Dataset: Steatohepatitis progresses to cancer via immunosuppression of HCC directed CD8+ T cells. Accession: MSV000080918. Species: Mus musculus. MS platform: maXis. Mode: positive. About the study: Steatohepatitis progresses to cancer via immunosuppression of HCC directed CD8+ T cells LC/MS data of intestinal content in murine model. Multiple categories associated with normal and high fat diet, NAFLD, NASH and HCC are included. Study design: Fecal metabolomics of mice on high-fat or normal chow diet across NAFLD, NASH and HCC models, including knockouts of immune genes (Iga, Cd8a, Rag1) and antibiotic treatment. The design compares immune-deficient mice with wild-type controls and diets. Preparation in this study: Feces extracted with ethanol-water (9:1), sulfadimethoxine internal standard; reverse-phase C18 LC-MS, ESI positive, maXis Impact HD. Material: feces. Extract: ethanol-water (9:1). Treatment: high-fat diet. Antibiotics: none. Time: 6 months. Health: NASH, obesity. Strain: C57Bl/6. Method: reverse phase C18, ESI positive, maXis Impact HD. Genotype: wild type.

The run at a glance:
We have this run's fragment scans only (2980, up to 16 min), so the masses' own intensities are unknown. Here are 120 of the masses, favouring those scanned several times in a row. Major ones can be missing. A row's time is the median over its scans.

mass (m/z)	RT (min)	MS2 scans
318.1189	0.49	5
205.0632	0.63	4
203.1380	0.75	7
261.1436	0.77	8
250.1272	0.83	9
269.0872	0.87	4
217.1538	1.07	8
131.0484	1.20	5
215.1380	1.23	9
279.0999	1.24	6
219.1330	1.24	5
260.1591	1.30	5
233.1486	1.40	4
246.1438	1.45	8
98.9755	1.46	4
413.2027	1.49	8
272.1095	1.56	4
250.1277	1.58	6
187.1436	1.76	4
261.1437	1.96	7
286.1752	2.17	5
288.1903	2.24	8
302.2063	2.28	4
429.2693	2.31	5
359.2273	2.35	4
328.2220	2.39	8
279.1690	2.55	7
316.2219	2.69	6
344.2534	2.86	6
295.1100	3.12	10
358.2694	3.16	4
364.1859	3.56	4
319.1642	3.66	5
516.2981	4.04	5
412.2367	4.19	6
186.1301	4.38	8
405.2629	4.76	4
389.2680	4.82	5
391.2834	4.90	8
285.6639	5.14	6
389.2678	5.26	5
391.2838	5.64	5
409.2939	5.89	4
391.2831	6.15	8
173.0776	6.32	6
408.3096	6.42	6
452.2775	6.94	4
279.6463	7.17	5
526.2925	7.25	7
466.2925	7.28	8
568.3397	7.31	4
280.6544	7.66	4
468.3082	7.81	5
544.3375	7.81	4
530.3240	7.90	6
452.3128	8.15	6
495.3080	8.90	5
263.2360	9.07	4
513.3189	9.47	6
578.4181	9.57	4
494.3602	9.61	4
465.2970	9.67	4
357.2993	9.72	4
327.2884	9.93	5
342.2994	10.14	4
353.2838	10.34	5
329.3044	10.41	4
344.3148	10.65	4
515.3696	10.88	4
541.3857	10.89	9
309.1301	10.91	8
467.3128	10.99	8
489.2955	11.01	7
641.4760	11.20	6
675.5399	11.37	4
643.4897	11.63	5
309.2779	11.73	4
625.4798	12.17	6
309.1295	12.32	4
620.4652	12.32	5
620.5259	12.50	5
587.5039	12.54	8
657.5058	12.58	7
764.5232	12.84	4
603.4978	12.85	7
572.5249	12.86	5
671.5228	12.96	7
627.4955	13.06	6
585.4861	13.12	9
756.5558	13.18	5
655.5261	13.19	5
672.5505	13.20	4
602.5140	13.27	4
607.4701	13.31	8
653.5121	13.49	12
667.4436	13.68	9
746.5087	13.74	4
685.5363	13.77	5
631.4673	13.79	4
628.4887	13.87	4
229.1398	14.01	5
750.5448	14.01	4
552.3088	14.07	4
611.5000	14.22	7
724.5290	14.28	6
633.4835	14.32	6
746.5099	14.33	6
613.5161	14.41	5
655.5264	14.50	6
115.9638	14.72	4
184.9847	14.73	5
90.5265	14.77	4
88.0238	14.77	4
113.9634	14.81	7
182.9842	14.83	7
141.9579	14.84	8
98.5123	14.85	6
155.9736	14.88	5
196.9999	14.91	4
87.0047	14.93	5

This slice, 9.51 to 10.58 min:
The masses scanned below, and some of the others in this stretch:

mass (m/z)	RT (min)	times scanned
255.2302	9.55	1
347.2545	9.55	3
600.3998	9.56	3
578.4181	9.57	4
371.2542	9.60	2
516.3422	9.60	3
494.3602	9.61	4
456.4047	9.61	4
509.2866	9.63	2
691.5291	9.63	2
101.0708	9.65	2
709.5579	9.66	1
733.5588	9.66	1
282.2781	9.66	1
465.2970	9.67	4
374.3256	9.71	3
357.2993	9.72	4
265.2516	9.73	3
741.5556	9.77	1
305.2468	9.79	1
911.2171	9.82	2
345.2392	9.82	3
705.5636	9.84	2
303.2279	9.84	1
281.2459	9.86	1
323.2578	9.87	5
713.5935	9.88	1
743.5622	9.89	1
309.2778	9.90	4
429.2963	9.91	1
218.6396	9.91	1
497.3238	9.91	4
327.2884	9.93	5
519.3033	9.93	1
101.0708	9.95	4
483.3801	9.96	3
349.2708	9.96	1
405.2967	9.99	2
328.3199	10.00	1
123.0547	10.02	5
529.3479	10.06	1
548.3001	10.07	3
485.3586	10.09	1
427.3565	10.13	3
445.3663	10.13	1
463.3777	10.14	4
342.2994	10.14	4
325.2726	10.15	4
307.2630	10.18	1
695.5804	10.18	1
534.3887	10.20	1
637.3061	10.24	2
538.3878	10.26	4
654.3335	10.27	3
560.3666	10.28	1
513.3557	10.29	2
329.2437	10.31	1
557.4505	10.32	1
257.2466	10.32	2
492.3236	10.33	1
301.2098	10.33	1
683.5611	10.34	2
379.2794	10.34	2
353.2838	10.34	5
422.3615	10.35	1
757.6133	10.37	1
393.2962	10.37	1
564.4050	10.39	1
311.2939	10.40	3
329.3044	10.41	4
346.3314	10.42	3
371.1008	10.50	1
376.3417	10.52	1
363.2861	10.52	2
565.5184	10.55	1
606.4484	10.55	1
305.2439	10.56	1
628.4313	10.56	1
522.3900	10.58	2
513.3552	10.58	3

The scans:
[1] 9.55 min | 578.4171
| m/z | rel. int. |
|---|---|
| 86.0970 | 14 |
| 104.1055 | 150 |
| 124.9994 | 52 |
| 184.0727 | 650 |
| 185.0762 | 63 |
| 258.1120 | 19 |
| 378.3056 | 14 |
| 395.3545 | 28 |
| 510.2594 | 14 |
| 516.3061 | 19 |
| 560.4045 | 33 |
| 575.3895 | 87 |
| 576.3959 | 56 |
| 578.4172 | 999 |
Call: LPC 22:1, C30H60NO7P, [M+H]+; lysophosphatidylcholine by its class-specific fragments.
Fragment ions: m/z 104.1055 C5H14NO+; m/z 124.9994 C2H6O4P+; m/z 184.0727 C5H15NO4P+; m/z 560.4045 C30H59NO6P+ (loss of H2O); m/z 578.4172 precursor

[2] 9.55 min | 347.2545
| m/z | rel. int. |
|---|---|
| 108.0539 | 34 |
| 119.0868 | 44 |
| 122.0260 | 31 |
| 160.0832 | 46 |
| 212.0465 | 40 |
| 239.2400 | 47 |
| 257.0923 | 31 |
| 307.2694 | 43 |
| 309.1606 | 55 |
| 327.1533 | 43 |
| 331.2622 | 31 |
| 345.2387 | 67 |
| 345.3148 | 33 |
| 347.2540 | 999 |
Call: Ion formula probably C22H35O3+. This scan alone may not settle the call.

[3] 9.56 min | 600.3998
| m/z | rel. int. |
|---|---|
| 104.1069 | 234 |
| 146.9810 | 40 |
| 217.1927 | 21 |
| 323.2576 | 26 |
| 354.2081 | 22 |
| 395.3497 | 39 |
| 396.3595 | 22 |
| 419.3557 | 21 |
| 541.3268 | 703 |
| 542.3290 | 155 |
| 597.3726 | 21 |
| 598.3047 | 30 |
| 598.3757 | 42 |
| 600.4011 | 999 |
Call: Elutes with scan 1, and together they fit one molecule, C30H60NO7P, as [M+H]+ there and [M+Na]+ here. The ion is then C30H60NNaO7P+.
Fragment ions: m/z 104.1069 C5H14NO+; m/z 146.9810 C2H5NaO4P+; m/z 541.3268 C27H51NaO7P+ (loss of C3H9N); m/z 600.4011 precursor

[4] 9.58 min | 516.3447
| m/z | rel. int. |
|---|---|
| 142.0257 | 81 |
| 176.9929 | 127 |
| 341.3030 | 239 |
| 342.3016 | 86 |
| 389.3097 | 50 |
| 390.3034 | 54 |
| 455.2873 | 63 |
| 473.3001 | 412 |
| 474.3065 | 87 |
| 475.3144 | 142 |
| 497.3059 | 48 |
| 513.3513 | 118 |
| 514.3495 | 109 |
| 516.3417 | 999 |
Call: Ion formula probably C25H52NNaO6P+. Another ion of the same compound would help confirm this. Estimated probability 0.53.
Fragment ions: m/z 341.3030 C21H41O3+; m/z 342.3016 C20H40NO3+; m/z 455.2873 C23H45NaO5P+ (loss of C2H7NO); m/z 473.3001 C23H47NaO6P+ (loss of C2H5N); m/z 516.3417 precursor

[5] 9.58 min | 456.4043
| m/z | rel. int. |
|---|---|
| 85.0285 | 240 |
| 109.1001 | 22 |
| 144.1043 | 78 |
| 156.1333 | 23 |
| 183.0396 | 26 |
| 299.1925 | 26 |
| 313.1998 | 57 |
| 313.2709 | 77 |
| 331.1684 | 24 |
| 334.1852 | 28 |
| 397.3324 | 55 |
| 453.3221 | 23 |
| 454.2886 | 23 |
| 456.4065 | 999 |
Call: Ion formula probably C27H54NO4+. Estimated probability 0.81. Class: Fatty Acyls.
Fragment ions: m/z 85.0285 C4H5O2+; m/z 109.1001 C8H13+; m/z 313.2709 C19H37O3+; m/z 397.3324 C24H45O4+ (loss of C3H9N); m/z 456.4065 precursor

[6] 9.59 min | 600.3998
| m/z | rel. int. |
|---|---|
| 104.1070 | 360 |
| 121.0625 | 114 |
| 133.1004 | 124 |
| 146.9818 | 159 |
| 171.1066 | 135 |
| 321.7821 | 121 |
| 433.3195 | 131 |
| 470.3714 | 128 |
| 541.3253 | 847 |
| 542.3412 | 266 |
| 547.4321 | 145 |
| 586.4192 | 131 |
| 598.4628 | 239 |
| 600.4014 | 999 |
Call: Appears at about the same time as scan 1, and together they fit one molecule, C30H60NO7P, as [M+H]+ there and [M+Na]+ here. The ion is then C30H60NNaO7P+.

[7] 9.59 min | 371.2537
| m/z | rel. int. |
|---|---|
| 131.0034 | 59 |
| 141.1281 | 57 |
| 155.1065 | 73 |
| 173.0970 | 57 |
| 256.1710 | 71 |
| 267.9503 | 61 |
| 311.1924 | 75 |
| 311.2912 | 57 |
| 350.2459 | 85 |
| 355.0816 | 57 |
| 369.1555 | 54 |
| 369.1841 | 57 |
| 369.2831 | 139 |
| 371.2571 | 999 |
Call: Low-mass fragments fit 141.1281 C9H17O+. No confident formula. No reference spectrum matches.

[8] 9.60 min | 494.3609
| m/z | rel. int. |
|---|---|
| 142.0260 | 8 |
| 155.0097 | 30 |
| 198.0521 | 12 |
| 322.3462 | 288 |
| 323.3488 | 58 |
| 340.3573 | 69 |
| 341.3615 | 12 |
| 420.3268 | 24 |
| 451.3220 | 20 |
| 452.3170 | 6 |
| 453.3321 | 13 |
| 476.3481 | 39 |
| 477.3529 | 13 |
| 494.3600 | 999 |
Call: C25H52NO6P, seen as [M+H]+: LPE O-20:1. (ether lysophosphatidylethanolamine).
Fragment ions: m/z 155.0097 C3H8O5P+; m/z 198.0521 C5H13NO5P+; m/z 322.3462 C22H44N+; m/z 340.3573 C22H46NO+; m/z 476.3481 C25H51NO5P+ (loss of H2O); m/z 494.3600 precursor

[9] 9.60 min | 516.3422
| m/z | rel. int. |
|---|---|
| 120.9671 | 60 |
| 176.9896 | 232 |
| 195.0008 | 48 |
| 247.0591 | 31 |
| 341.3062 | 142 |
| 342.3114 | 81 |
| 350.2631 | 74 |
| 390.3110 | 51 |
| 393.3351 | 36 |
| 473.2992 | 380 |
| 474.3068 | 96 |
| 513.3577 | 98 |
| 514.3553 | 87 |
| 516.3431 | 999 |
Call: Elutes with scan 8, and together they fit one molecule, C25H52NO6P, as [M+H]+ there and [M+Na]+ here. Tentatively the lipid LPE O-20:1 (C25H52NO6P, [M+Na]+). Another ion of the same compound would help confirm this. Estimated probability 0.62.
Fragment ions: m/z 120.9671 C2H2O4P+; m/z 195.0008 C3H9NaO6P+; m/z 350.2631 C19H37NNaO3+; m/z 390.3110 C21H45NO3P+; m/z 473.2992 C23H47NaO6P+ (loss of C2H5N); m/z 516.3431 precursor

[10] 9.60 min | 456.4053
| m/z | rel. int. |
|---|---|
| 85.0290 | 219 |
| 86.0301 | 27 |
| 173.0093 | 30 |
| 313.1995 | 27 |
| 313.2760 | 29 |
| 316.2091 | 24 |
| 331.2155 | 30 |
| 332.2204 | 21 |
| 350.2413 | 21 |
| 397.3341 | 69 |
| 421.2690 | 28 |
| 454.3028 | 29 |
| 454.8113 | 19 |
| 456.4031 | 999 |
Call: Ion formula probably C27H54NO4+.

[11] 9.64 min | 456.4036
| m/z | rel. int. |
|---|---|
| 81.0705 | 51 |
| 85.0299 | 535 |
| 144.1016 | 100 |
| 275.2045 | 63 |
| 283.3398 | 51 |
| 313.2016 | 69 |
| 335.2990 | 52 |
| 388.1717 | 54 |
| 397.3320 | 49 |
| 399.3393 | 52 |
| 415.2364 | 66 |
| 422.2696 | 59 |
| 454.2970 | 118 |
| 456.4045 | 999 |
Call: Ion formula probably C27H54NO4+.

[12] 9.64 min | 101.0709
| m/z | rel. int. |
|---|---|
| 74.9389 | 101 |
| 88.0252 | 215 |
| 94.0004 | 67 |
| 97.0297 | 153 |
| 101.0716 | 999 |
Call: Ion formula probably C4H9N2O+.

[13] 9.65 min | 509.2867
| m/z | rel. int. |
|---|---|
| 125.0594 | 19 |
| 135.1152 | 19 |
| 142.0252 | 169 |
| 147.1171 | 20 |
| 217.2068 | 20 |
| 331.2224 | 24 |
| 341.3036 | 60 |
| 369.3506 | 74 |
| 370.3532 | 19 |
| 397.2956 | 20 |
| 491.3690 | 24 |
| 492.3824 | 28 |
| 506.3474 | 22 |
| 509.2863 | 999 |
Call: Ion formula probably C29H42NaO6+. Another ion of the same compound would help confirm this.

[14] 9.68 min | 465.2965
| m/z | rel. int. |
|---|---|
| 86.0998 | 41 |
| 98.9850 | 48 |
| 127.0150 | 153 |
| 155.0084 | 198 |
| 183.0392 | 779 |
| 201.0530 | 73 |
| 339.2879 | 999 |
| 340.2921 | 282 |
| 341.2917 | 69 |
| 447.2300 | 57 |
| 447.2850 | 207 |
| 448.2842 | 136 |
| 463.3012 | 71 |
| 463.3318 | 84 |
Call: Ion formula probably C23H46O7P+. This scan alone may not settle the call.

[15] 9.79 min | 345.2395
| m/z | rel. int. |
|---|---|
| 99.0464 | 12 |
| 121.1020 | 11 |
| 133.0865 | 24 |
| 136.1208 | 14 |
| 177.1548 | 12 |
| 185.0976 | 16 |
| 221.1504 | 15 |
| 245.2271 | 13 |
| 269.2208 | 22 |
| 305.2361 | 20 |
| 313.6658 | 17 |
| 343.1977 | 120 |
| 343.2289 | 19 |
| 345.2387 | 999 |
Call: Ion formula probably C22H33O3+. This scan alone may not settle the call.

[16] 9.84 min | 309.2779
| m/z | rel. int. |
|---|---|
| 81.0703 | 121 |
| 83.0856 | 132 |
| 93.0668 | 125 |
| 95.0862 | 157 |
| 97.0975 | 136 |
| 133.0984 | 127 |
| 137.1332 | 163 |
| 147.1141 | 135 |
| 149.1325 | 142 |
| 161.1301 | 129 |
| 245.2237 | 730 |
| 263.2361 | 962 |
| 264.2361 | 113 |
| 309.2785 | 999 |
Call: Ion C20H37O2+, likely [M+H]+ of C20H36O2; structure open. Estimated probability 0.83. Class: Fatty Acyls.
Fragment ions: m/z 81.0703 C6H9+; m/z 83.0856 C6H11+; m/z 95.0862 C7H11+; m/z 137.1332 C10H17+; m/z 149.1325 C11H17+; m/z 245.2237 C18H29+; m/z 263.2361 C18H31O+ (loss of C2H6O); m/z 309.2785 precursor

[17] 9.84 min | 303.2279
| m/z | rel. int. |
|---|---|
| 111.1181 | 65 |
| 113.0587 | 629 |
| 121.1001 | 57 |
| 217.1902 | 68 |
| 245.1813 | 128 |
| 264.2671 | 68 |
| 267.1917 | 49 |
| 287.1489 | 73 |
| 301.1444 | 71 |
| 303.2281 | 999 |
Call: The ion is C18H32NaO2+. Another ion of the same compound would help confirm this. Estimated probability 0.97.
Fragment ions: m/z 113.0587 C6H9O2+; m/z 121.1001 C9H13+; m/z 303.2281 precursor

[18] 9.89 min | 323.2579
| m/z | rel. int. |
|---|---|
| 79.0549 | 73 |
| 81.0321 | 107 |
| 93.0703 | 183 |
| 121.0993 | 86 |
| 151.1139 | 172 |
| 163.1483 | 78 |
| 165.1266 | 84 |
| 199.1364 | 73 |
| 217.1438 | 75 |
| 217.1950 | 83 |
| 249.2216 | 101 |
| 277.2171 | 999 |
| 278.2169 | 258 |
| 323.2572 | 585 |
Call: Ion formula probably C20H35O3+. Estimated probability 0.78.
Fragment ions: m/z 79.0549 C6H7+; m/z 81.0321 C5H5O+; m/z 93.0703 C7H9+; m/z 163.1483 C12H19+; m/z 165.1266 C11H17O+; m/z 217.1950 C16H25+; m/z 249.2216 C17H29O+ (loss of C3H6O2); m/z 277.2171 C18H29O2+ (loss of C2H6O); m/z 323.2572 precursor

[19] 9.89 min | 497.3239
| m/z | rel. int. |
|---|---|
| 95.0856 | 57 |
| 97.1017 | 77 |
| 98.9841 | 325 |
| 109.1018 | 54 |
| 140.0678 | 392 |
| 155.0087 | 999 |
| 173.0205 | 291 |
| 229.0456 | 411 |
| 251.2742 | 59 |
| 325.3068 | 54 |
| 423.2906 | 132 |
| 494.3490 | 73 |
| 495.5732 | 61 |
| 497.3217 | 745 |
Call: Likely the lipid LPG O-18:1 (C24H49O8P, [M+H]+). Estimated probability 0.86.
Fragment ions: m/z 95.0856 C7H11+; m/z 97.1017 C7H13+; m/z 98.9841 H4O4P+; m/z 109.1018 C8H13+; m/z 155.0087 C3H8O5P+; m/z 173.0205 C3H10O6P+; m/z 229.0456 C6H14O7P+; m/z 251.2742 C18H35+; m/z 325.3068 C21H41O2+; m/z 497.3217 precursor

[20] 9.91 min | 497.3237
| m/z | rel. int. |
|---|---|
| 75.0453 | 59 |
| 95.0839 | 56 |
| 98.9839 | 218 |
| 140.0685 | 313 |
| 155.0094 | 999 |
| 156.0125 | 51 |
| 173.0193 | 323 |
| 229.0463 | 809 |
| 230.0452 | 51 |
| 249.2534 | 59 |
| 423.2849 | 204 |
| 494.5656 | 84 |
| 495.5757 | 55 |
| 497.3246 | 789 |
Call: Likely the lipid LPG O-18:1 (C24H49O8P, [M+H]+). Estimated probability 0.88.
Fragment ions: m/z 95.0839 C7H11+; m/z 98.9839 H4O4P+; m/z 155.0094 C3H8O5P+; m/z 173.0193 C3H10O6P+; m/z 229.0463 C6H14O7P+; m/z 423.2849 C21H44O6P+ (loss of C3H6O2); m/z 497.3246 precursor

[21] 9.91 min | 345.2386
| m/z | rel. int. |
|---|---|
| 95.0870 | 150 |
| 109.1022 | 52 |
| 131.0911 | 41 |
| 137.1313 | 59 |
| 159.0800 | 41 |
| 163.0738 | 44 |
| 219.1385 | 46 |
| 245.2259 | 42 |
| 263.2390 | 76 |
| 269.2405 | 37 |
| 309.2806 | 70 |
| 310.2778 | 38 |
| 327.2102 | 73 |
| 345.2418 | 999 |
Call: Ion formula probably C22H33O3+. This scan alone may not settle the call.

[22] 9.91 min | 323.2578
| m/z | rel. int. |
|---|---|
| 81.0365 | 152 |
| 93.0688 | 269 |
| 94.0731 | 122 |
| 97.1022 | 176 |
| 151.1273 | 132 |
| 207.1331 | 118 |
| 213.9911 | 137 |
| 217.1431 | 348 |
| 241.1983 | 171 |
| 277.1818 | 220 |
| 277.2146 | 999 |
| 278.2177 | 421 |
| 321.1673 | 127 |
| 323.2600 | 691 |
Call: Ion formula probably C20H35O3+.

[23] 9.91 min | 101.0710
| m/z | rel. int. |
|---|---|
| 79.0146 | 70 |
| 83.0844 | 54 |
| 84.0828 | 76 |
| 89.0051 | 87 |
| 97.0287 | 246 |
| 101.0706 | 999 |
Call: Ion formula probably C4H9N2O+.

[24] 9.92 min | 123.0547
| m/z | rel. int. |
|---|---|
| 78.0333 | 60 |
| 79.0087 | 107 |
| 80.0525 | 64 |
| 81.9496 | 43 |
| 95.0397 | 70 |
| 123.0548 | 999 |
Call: Ion formula probably C6H7N2O+.

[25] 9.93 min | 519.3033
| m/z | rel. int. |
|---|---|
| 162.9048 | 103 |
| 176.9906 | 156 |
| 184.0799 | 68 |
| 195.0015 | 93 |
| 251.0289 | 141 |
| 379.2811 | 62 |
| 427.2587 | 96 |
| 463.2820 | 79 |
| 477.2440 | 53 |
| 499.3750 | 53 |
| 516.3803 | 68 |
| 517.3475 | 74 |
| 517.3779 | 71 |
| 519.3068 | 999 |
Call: Appears at about the same time as scan 19, and together they fit one molecule, C24H49O8P, as [M+H]+ there and [M+Na]+ here. Likely the lipid LPG O-18:1 (C24H49O8P, [M+Na]+). Another ion of the same compound would help confirm this. Estimated probability 0.83.
Fragment ions: m/z 176.9906 C3H7NaO5P+; m/z 195.0015 C3H9NaO6P+; m/z 519.3068 precursor

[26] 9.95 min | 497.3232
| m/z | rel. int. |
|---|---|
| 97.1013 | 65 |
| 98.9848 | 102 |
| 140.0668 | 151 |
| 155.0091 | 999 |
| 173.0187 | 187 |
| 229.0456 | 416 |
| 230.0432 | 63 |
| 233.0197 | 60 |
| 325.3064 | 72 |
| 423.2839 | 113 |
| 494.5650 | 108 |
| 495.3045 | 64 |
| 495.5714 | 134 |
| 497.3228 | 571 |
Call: Likely the lipid LPG O-18:1 (C24H49O8P, [M+H]+). Estimated probability 0.84.
Fragment ions: m/z 97.1013 C7H13+; m/z 98.9848 H4O4P+; m/z 155.0091 C3H8O5P+; m/z 229.0456 C6H14O7P+; m/z 325.3064 C21H41O2+; m/z 423.2839 C21H44O6P+ (loss of C3H6O2); m/z 497.3228 precursor

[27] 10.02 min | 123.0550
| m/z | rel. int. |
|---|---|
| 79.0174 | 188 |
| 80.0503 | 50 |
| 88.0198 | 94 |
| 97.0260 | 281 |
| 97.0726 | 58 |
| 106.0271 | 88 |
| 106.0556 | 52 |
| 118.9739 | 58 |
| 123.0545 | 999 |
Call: Ion C6H7N2O+, likely [M+H]+ of C6H6N2O; structure open.

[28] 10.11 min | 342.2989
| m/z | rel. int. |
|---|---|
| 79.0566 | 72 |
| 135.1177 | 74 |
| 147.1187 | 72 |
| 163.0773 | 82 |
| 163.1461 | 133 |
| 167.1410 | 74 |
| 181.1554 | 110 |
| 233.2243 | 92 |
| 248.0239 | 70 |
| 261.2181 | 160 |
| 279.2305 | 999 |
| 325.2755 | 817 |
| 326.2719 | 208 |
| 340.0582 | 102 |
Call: The ion is C20H40NO3+. Estimated probability 0.95.
Fragment ions: m/z 135.1177 C10H15+; m/z 167.1410 C11H19O+; m/z 233.2243 C17H29+; m/z 261.2181 C18H29O+; m/z 279.2305 C18H31O2+; m/z 325.2755 C20H37O3+ (loss of NH3)

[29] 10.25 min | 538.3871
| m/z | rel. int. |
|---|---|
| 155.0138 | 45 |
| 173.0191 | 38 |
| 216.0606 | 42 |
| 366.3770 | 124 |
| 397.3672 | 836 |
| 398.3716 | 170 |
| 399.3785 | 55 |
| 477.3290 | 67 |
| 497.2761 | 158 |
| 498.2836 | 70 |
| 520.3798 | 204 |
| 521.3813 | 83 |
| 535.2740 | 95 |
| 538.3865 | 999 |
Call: Lipid: LPE 22:0 (C27H56NO7P, [M+H]+).
Fragment ions: m/z 173.0191 C3H10O6P+; m/z 216.0606 C5H15NO6P+; m/z 397.3672 C25H49O3+; m/z 399.3785 C25H51O3+; m/z 477.3290 C25H50O6P+ (loss of C2H7NO); m/z 538.3865 precursor

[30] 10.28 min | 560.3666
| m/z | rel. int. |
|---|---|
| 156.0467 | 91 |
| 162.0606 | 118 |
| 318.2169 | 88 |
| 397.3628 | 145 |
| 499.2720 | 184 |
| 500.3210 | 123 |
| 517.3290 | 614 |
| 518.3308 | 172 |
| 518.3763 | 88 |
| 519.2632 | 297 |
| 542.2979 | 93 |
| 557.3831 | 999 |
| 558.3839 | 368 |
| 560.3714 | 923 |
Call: Elutes with scan 29, and the two masses fit one molecule, C27H56NO7P, as [M+H]+ there and [M+Na]+ here. So this ion is probably C27H56NNaO7P+.

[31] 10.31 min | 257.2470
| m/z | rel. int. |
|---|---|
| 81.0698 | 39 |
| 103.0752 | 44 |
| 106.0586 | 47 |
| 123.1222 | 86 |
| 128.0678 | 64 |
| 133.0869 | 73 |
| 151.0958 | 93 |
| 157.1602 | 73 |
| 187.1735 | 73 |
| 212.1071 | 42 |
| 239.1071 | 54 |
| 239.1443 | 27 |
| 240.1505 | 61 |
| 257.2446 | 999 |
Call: The ion is C16H33O2+. This scan alone may not settle the call.

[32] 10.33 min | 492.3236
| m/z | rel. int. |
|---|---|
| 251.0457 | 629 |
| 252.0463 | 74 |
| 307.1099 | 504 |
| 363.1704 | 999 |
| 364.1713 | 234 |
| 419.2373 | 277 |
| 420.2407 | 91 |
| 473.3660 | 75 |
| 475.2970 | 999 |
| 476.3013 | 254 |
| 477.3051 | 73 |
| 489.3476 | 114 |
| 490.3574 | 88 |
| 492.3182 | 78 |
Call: [M+NH4]+ of C28H43O4P; best candidate, uncertain: bis(2,4-ditert-butylphenyl) hydrogen phosphate, CC(C)(C)c1ccc(OP(=O)(O)Oc2ccc(C(C)(C)C)cc2C(C)(C)C)c(C(C)(C)C)c1. Estimated probability 0.60. Class: Organic phosphoric acids and derivatives.
Fragment ions: m/z 251.0457 C12H12O4P+; m/z 307.1099 C16H20O4P+; m/z 363.1704 C20H28O4P+; m/z 475.2970 C28H44O4P+ (loss of NH3); m/z 492.3182 precursor
Possible structures for C28H43O4P [M+NH4]+ (probability): 60% bis(2,4-ditert-butylphenyl) hydrogen phosphate, CC(C)(C)c1ccc(OP(=O)(O)Oc2ccc(C(C)(C)C)cc2C(C)(C)C)c(C(C)(C)C)c1; 4% bis(2,6-ditert-butylphenyl) hydrogen phosphate, CC(C)(C)c1cccc(C(C)(C)C)c1OP(=O)(O)Oc1c(C(C)(C)C)cccc1C(C)(C)C; 3% bis(3,5-ditert-butylphenyl) hydrogen phosphate, CC(C)(C)c1cc(OP(=O)(O)Oc2cc(C(C)(C)C)cc(C(C)(C)C)c2)cc(C(C)(C)C)c1; 33% none of these

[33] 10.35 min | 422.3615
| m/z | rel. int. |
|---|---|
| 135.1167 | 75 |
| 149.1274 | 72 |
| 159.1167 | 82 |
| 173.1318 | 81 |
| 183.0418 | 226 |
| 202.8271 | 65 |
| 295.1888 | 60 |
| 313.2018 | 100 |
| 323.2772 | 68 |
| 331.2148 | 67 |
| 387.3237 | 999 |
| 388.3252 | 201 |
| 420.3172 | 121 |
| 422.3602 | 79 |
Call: Ion formula probably C26H48NO3+. Estimated probability 0.83.
Fragment ions: m/z 135.1167 C10H15+; m/z 159.1167 C12H15+; m/z 173.1318 C13H17+; m/z 387.3237 C26H43O2+ (loss of H2O + NH3); m/z 422.3602 precursor
Possible structures for C26H44O3 [M+NH4]+ (probability): 20% CCOC(=O)CCC(C)C1CCC2C3CCC4CC(O)CCC4(C)C3CCC12C; 9% CC(C)CCCC(C)C1CCC2C3CCC(=O)C(C)(CCC(=O)O)C3CCC12C; 7% COC(=O)CCC(C)C1CCC2C3CCC4CC(CO)CCC4(C)C3CCC12C; 6% CCC1(O)CCC2C(CCC3C2CCC2(C)C(C(C)CCC(=O)OC)CCC32)C1; 3% CCOC1CCC2(C)C(CCC3C2CCC2(C)C(C(C)CCC(=O)O)CCC32)C1; 55% none of these

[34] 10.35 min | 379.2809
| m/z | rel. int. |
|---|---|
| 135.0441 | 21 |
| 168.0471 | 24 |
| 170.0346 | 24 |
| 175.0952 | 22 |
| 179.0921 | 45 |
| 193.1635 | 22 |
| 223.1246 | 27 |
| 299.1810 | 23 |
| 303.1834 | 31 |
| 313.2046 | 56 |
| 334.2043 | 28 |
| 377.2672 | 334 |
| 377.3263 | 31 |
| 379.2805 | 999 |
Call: Ion formula probably C21H40NaO4+. This scan alone may not settle the call.

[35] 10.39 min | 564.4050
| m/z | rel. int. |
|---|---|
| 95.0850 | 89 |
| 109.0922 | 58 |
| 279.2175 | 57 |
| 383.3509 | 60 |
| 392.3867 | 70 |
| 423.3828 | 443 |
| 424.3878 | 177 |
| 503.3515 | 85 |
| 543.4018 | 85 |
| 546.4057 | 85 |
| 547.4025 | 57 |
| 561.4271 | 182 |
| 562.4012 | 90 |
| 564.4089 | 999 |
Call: Precursor loses C2H8NO4P to 423.3828. No confident formula. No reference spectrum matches.

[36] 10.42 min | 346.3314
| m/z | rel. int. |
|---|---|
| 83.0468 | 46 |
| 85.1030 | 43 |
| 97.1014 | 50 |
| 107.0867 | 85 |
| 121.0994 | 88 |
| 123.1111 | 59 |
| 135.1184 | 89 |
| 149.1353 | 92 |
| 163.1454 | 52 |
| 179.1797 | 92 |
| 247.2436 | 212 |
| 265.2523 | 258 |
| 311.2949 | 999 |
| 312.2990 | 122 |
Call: Ion C20H44NO3+, likely [M+NH4]+ of C20H40O3; structure open. Estimated probability 0.95. Class: Fatty Acyls.
Fragment ions: m/z 97.1014 C7H13+; m/z 107.0867 C8H11+; m/z 121.0994 C9H13+; m/z 179.1797 C13H23+; m/z 265.2523 C18H33O+; m/z 311.2949 C20H39O2+ (loss of H2O + NH3)
Possible structures for C20H40O3 [M+NH4]+ (probability): 13% ethyl 12-hydroxyoctadecanoate, CCCCCCC(O)CCCCCCCCCCC(=O)OCC; 10% ethyl 9-hydroxyoctadecanoate, CCCCCCCCCC(O)CCCCCCCC(=O)OCC; 6% ethyl 7-hydroxyoctadecanoate, CCCCCCCCCCCC(O)CCCCCC(=O)OCC; 4% CCCCCCCCCCC(O)CCCCCCC(=O)OCC (in silico); 4% ethyl 10-hydroxyoctadecanoate, CCCCCCCCC(O)CCCCCCCCC(=O)OCC; 63% none of these

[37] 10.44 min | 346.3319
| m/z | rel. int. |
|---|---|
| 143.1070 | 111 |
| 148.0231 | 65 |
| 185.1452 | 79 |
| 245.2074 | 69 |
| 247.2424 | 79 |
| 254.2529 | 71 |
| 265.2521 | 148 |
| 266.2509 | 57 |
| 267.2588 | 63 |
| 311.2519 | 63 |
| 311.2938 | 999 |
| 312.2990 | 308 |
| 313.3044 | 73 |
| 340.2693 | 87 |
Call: Ion formula probably C20H44NO3+. Estimated probability 0.57.
Fragment ions: m/z 143.1070 C8H15O2+; m/z 247.2424 C18H31+; m/z 265.2521 C18H33O+; m/z 311.2938 C20H39O2+ (loss of H2O + NH3)
Possible structures for C20H40O3 [M+NH4]+ (probability): 21% 3-hydroxyeicosanoate, CCCCCCCCCCCCCCCCCC(O)CC(=O)O; 7% ethyl 12-hydroxyoctadecanoate, CCCCCCC(O)CCCCCCCCCCC(=O)OCC; 6% 2-hydroxybutyl hexadecanoate, CCCCCCCCCCCCCCCC(=O)OCC(O)CC; 66% none of these

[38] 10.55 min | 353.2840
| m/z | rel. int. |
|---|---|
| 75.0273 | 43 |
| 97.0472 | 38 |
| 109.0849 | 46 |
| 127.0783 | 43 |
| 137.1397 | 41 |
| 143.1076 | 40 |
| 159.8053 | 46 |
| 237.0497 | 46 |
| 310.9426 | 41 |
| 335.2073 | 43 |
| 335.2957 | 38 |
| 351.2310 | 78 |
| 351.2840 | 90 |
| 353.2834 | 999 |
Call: Low-mass fragments fit 143.1076 C8H15O2+. No confident formula. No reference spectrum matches.

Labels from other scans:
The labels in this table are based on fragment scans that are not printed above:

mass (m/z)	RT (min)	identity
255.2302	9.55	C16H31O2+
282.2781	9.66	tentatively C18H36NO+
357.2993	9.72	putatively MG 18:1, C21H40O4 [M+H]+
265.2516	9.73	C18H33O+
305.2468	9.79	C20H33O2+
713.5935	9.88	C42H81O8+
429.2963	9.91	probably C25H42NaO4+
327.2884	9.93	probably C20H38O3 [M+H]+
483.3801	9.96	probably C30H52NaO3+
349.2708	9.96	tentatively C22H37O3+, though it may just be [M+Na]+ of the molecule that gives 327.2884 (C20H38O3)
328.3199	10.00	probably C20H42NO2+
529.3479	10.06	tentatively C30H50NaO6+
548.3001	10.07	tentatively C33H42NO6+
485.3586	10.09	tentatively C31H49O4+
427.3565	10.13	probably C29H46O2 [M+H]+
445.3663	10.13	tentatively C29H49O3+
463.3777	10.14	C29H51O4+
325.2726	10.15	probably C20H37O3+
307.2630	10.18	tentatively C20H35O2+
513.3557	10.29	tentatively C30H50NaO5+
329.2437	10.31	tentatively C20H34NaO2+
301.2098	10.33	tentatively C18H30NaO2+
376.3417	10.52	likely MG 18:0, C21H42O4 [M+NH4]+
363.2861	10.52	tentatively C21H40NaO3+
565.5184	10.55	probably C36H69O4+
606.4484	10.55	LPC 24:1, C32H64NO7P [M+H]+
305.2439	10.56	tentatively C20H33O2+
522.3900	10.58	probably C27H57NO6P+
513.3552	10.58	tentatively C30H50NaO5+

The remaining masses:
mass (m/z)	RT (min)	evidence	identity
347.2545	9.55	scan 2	tentatively C22H35O3+
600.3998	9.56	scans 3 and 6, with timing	probably [M+Na]+ of the molecule that gives 578.4181 (LPC 22:1)
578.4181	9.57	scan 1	LPC 22:1, C30H60NO7P [M+H]+
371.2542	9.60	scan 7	unlabelled
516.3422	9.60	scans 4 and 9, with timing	probably [M+Na]+ of the molecule that gives 494.3602 (putatively LPE O-20:1)
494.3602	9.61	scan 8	putatively LPE O-20:1, C25H52NO6P [M+H]+
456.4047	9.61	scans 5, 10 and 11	tentatively C27H54NO4+
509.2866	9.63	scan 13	tentatively C29H42NaO6+
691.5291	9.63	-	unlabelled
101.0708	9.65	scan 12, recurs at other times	tentatively C4H9N2O+ (perhaps background, or a peak's tail)
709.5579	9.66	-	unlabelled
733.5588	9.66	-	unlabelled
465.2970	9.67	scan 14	tentatively C23H46O7P+
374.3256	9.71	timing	probably [M+NH4]+ of the molecule that gives 357.2993 (putatively MG 18:1)
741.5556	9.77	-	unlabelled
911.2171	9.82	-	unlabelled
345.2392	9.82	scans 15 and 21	tentatively C22H33O3+
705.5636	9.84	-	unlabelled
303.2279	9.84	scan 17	probably C18H32NaO2+
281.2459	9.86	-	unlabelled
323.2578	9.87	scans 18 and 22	tentatively C20H35O3+
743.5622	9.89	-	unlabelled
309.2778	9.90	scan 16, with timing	probably [M+H-H2O]+ of the molecule that gives 327.2884 (C20H38O3)
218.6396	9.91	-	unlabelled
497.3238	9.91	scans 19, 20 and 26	likely LPG O-18:1, C24H49O8P [M+H]+
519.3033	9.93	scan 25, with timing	probably [M+Na]+ of the molecule that gives 497.3238 (likely LPG O-18:1)
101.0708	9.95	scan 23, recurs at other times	tentatively C4H9N2O+ (perhaps background, or a peak's tail)
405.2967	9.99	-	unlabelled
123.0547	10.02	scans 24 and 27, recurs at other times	probably C6H6N2O [M+H]+ (perhaps background, or a peak's tail)
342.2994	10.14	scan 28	C20H40NO3+
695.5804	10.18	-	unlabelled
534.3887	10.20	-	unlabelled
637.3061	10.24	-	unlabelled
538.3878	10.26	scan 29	LPE 22:0, C27H56NO7P [M+H]+
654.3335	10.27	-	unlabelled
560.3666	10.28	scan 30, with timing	probably [M+Na]+ of the molecule that gives 538.3878 (LPE 22:0)
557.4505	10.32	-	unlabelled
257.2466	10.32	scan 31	probably C16H33O2+
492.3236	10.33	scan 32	tentatively bis(2,4-ditert-butylphenyl) hydrogen phosphate, C28H43O4P [M+NH4]+, usually a lab contaminant
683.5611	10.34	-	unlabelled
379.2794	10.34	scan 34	tentatively C21H40NaO4+
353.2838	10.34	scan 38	unlabelled
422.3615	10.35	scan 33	tentatively C26H48NO3+
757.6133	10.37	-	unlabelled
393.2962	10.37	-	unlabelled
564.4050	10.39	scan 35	unlabelled
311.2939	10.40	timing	probably [M+H-H2O]+ of the molecule that gives 346.3314 (C20H40O3)
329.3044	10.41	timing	probably [M+H]+ of the molecule that gives 346.3314 (C20H40O3)
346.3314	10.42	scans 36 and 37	probably C20H40O3 [M+NH4]+
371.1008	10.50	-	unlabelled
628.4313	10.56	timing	probably [M+Na]+ of the molecule that gives 606.4484 (LPC 24:1)

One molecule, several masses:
- At 9.57 min, 2 masses probably come from one molecule, LPC 22:1 (C30H60NO7P): 578.4181 [M+H]+ and 600.3998 [M+Na]+.
- At 9.61 min, 2 masses probably come from one molecule, putatively LPE O-20:1 (C25H52NO6P): 494.3602 [M+H]+ and 516.3422 [M+Na]+.
- At 9.72 min, 2 masses probably come from one molecule, putatively MG 18:1 (C21H40O4): 357.2993 [M+H]+ and 374.3256 [M+NH4]+.
- At 9.91 min, 2 masses probably come from one molecule, likely LPG O-18:1 (C24H49O8P): 497.3238 [M+H]+ and 519.3033 [M+Na]+.
- At 9.93 min, 2 masses probably come from one molecule, C20H38O3: 327.2884 [M+H]+ and 309.2778 [M+H-H2O]+.
- At 10.26 min, 2 masses probably come from one molecule, LPE 22:0 (C27H56NO7P): 538.3878 [M+H]+ and 560.3666 [M+Na]+.
- At 10.42 min, 3 masses probably come from one molecule, C20H40O3: 346.3314 [M+NH4]+, 329.3044 [M+H]+ and 311.2939 [M+H-H2O]+.
- At 10.55 min, 2 masses probably come from one molecule, LPC 24:1 (C32H64NO7P): 606.4484 [M+H]+ and 628.4313 [M+Na]+.